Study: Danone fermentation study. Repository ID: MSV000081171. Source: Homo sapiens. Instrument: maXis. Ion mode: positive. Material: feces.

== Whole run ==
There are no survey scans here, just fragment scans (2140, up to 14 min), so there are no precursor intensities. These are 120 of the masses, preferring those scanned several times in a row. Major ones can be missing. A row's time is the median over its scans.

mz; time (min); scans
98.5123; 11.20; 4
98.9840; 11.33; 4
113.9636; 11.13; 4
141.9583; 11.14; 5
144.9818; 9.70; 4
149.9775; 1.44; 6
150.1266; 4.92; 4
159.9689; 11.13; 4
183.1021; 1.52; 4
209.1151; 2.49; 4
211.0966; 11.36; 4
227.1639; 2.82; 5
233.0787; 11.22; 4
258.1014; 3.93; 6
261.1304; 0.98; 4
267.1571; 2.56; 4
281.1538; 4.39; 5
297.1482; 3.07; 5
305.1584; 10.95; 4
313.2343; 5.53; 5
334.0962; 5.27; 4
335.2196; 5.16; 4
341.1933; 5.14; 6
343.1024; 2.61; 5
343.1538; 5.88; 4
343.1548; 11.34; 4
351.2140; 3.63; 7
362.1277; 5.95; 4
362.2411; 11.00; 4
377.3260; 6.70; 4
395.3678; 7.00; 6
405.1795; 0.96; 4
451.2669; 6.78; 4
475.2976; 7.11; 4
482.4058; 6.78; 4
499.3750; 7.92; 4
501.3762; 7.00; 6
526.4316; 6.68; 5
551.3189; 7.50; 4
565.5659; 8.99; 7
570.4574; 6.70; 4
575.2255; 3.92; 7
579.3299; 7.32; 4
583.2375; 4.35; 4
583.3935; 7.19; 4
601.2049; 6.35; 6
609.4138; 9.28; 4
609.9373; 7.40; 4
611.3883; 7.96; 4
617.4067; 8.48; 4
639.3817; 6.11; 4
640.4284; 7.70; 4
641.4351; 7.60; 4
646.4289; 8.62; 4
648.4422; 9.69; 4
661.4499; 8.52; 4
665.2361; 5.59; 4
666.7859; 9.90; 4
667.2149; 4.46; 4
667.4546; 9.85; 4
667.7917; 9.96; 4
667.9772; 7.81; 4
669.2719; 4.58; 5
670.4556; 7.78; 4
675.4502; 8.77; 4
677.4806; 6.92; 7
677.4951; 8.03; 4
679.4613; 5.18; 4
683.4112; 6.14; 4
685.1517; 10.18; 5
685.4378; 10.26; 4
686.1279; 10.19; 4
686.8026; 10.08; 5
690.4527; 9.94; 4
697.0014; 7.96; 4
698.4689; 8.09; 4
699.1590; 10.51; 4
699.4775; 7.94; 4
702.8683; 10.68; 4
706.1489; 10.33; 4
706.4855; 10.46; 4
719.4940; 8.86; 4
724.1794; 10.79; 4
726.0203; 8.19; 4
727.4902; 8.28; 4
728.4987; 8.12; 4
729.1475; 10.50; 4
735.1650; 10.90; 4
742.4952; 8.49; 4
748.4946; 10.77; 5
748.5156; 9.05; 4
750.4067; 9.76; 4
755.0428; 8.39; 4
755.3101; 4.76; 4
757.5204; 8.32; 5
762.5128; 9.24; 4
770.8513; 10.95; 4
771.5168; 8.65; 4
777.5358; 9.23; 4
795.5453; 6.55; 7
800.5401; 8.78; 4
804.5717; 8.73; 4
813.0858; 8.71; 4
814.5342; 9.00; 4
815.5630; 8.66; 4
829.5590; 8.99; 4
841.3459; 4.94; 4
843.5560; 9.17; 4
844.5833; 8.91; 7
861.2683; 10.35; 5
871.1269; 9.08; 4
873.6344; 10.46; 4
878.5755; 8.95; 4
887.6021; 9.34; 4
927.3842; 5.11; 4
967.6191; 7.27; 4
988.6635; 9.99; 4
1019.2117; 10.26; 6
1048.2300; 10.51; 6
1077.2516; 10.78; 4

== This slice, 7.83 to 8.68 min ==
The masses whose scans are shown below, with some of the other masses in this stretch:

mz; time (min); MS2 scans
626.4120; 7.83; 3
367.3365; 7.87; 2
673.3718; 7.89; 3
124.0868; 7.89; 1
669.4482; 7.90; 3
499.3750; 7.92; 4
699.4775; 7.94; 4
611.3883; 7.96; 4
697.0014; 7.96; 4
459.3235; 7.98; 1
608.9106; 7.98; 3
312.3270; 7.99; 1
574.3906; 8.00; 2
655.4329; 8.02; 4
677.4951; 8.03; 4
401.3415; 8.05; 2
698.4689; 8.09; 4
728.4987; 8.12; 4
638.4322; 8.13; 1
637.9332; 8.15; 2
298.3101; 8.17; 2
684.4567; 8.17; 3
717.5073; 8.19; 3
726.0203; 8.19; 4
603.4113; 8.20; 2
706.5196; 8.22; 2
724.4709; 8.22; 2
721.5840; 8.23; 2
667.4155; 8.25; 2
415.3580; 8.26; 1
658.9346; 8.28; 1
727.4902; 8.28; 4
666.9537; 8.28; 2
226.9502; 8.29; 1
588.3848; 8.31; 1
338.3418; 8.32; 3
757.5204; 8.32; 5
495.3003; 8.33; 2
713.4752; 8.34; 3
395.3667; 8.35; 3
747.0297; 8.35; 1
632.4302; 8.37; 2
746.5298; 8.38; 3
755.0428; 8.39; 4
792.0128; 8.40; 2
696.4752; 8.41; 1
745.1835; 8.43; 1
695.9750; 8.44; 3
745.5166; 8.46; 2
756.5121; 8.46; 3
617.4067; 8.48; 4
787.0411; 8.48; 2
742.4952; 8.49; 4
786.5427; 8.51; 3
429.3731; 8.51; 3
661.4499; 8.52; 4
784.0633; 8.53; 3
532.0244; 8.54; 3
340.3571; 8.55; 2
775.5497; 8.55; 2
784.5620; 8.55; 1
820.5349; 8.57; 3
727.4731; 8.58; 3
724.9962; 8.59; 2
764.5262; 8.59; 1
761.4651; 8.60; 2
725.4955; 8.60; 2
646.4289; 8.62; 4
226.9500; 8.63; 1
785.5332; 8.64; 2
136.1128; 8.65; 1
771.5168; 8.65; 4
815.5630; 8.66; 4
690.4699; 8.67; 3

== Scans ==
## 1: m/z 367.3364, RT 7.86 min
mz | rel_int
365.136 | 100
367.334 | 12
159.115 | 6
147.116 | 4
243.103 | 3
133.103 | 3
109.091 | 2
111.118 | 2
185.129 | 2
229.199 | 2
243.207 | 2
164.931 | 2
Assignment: The ion is C27H43+. A better scan would help confirm this. Much of the strong signal is not assigned to this ion.

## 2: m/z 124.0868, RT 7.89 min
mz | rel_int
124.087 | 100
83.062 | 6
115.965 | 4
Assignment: The ion is C6H10N3+. A better scan would help confirm this.

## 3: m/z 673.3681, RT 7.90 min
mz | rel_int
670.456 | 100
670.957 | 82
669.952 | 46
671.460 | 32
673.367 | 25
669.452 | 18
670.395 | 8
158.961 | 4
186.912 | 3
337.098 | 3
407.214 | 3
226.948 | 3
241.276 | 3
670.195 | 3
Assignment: Tentative composition C39H54NaO8+. Another ion of the same compound would help confirm this. Much of the strong signal is not assigned to this ion.

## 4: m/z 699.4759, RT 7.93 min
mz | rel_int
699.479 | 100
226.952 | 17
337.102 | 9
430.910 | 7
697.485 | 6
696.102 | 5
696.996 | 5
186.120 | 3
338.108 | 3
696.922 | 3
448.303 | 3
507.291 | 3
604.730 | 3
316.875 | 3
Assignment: Tentative composition C40H68NaO8+. Another ion of the same compound would help confirm this.

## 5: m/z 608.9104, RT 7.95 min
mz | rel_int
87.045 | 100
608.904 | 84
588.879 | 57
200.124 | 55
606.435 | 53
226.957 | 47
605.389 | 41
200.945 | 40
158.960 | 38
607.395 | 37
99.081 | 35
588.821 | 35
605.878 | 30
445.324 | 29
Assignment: Fragments with one fitting formula: 99.081 C6H11O+.

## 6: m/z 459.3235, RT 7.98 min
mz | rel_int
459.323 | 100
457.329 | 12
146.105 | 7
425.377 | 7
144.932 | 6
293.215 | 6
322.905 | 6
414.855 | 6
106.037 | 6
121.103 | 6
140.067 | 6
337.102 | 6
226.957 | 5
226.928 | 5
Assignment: Tentative composition C30H44NaO2+. Another ion of the same compound would help confirm this.

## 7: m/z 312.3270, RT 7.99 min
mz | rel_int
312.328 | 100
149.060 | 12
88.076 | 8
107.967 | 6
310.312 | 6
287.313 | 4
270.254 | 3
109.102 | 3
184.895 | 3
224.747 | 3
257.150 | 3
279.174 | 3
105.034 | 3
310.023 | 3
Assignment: Fragments with one fitting formula: 109.102 C8H13+, 88.076 C4H10NO+.

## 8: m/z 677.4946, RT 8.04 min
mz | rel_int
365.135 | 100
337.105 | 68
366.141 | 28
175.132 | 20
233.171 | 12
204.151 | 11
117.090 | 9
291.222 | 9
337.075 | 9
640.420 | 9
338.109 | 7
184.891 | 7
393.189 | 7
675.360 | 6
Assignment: Tentative composition C40H69O8+. A better scan would help confirm this.

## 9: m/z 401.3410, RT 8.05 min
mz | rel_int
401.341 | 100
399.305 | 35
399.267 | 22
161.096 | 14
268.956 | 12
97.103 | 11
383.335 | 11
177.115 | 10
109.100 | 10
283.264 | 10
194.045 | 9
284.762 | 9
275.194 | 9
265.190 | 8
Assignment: Tentative composition C27H45O2+.

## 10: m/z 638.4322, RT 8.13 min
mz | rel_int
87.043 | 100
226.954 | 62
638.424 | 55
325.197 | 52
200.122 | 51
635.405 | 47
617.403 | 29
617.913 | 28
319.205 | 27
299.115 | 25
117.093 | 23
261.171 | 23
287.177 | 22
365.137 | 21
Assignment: Fragments with one fitting formula: 87.043 C4H7O2+.

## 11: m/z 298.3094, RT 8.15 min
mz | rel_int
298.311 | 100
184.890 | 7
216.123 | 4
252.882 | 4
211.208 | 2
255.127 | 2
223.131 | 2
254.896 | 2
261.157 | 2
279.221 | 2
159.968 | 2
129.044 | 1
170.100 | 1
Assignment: Tentative composition C19H40NO+. A better scan would help confirm this.

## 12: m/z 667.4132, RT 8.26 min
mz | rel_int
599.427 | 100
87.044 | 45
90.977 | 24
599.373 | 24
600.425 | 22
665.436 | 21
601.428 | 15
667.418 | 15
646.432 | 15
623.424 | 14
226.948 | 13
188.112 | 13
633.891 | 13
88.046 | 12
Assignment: Tentative composition C38H60NaO8+. A better scan would help confirm this. Estimated probability 0.80.
Fragment ions: 87.044: C4H7O2+; 623.424: C37H60NaO6+ (CO2 lost); 667.418: precursor

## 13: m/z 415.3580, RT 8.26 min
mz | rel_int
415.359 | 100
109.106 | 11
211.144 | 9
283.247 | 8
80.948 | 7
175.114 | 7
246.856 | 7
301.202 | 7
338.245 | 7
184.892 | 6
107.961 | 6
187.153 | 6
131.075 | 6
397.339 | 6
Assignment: Tentative composition C28H47O2+. A better scan would help confirm this.

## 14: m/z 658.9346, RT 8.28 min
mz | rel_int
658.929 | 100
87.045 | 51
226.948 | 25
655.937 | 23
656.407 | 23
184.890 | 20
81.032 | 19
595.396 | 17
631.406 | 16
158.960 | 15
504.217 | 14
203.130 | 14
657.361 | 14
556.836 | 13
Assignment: Fragments with one fitting formula: 87.045 C4H7O2+.

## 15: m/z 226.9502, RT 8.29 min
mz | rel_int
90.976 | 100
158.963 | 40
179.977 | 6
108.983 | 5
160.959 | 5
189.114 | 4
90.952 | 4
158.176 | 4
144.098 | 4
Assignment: Likely salt cluster ion. A better scan would help confirm this. Estimated probability 0.86.

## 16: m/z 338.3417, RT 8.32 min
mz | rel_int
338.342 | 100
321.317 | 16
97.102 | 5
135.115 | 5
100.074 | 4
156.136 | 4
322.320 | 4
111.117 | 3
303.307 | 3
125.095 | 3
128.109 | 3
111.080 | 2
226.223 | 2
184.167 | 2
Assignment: Probably FA 22:1 amide, C22H43NO, as [M+H]+.

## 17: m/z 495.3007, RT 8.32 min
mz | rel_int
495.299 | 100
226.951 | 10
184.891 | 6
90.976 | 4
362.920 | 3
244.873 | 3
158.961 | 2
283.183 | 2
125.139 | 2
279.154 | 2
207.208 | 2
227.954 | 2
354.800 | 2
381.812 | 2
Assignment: The ion is C29H45NaO3P+. Another ion of the same compound would help confirm this.

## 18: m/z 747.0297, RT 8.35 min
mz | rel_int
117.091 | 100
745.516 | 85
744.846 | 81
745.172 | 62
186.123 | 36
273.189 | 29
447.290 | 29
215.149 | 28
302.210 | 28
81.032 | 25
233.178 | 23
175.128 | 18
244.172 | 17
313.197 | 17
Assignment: Fragments with one fitting formula: 117.091 C6H13O2+.

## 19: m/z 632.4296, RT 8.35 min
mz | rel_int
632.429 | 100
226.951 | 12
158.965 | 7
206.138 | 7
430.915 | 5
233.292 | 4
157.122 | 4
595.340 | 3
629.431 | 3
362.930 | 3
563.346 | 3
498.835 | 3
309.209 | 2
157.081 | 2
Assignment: Tentative composition C33H63NO8P+. A better scan would help confirm this.

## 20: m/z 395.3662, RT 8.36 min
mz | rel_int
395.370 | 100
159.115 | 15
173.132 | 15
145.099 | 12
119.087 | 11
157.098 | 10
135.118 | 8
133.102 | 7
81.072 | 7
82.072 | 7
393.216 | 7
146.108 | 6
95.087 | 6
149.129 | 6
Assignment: Fragments with one fitting formula: 173.132 C13H17+.

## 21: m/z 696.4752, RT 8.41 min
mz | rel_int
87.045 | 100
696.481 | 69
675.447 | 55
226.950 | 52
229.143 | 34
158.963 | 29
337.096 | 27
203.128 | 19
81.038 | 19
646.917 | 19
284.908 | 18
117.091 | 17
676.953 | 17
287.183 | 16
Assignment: Fragments with one fitting formula: 117.091 C6H13O2+, 87.045 C4H7O2+.

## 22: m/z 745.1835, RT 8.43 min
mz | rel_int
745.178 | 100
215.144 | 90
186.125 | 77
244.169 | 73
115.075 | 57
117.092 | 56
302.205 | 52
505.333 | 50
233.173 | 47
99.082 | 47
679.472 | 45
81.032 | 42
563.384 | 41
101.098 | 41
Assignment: Fragments with one fitting formula: 115.075 C6H11O2+.

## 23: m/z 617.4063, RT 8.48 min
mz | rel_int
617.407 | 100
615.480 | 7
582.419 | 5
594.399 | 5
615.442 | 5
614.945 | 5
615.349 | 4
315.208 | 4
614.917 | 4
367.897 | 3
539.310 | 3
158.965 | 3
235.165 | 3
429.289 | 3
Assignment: Tentative composition C36H57O8+. A better scan would help confirm this.

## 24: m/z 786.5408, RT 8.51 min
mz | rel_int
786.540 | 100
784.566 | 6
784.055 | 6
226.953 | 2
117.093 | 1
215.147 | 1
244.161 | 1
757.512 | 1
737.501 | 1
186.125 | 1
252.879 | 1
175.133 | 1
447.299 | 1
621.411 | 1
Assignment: Tentative composition C46H77NO7P+. A better scan would help confirm this.

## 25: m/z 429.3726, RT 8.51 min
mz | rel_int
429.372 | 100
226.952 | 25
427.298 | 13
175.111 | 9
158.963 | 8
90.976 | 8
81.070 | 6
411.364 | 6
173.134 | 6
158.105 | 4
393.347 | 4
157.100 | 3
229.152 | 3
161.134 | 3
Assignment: Tentative composition C29H49O2+.

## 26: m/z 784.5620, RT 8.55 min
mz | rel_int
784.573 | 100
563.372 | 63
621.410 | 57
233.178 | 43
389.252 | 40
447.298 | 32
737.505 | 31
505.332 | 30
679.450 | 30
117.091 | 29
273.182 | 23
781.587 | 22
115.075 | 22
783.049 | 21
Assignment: Fragments with one fitting formula: 117.091 C6H13O2+, 115.075 C6H11O2+.

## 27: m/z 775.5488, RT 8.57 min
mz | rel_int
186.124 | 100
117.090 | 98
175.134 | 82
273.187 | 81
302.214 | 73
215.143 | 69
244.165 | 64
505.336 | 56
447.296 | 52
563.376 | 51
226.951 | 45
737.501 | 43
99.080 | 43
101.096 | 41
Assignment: Fragments with one fitting formula: 101.096 C6H13O+.

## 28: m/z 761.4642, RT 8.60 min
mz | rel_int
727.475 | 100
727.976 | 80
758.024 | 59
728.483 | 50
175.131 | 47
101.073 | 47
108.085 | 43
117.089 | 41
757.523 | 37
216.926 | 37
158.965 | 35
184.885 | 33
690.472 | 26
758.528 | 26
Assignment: Neutral losses: H2S to 727.475.

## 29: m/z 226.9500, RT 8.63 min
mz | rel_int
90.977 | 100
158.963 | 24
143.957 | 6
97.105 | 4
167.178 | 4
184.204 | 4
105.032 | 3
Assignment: Likely salt cluster ion. A better scan would help confirm this. Estimated probability 0.90.

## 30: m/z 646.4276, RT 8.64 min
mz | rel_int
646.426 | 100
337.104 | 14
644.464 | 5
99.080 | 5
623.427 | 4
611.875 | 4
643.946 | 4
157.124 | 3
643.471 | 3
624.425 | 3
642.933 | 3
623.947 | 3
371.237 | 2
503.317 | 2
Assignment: Fragments with one fitting formula: 99.080 C6H11O+.

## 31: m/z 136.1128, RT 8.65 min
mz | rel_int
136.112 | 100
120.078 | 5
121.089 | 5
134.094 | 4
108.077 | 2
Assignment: Tentative composition C9H14N+. A better scan would help confirm this.

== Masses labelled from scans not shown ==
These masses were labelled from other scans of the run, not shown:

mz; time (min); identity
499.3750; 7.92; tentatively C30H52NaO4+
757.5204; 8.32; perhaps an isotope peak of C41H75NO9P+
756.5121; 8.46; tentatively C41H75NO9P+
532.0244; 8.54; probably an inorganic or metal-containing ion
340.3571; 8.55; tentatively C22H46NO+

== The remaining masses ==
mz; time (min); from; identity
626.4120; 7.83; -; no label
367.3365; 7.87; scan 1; probably C27H43+ (the spectrum may be mixed)
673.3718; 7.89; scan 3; tentatively C39H54NaO8+ (the spectrum may be mixed)
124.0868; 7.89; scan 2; probably C6H10N3+
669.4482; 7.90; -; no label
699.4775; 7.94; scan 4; tentatively C40H68NaO8+
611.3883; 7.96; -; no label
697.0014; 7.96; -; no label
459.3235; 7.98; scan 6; tentatively C30H44NaO2+
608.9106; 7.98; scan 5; no label
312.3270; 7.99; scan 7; no label
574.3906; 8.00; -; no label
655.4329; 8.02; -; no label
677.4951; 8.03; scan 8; tentatively C40H69O8+
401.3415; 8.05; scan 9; tentatively C27H45O2+
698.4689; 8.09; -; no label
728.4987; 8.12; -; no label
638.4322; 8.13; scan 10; no label
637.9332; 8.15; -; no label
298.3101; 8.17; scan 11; tentatively C19H40NO+
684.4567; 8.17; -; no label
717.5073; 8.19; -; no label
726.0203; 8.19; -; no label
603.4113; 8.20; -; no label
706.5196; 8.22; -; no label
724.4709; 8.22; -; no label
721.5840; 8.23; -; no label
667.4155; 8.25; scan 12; tentatively C38H60NaO8+
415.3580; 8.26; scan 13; tentatively C28H47O2+
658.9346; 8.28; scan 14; no label
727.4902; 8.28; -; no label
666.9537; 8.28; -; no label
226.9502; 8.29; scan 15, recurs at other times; probably a salt cluster ion (perhaps background, or a peak's tail)
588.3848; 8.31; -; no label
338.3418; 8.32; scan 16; likely FA 22:1 amide, C22H43NO [M+H]+, usually a lab contaminant
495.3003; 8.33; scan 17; probably C29H45NaO3P+
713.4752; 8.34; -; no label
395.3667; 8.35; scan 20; no label
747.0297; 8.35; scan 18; no label
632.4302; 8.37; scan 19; tentatively C33H63NO8P+
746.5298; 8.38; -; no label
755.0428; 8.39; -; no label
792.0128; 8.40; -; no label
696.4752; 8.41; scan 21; no label
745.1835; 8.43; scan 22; no label
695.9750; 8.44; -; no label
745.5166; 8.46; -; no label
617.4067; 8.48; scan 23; tentatively C36H57O8+
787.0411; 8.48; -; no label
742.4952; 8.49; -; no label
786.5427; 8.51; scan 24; tentatively C46H77NO7P+
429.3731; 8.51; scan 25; tentatively C29H49O2+
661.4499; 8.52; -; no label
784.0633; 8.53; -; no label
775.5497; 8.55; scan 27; no label
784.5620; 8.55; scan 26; no label
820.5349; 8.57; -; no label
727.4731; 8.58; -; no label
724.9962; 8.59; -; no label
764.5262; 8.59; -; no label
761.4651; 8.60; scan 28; no label
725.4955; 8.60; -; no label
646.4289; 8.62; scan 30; no label
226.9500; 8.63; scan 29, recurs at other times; probably a salt cluster ion (perhaps background, or a peak's tail)
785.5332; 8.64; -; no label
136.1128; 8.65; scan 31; tentatively C9H14N+
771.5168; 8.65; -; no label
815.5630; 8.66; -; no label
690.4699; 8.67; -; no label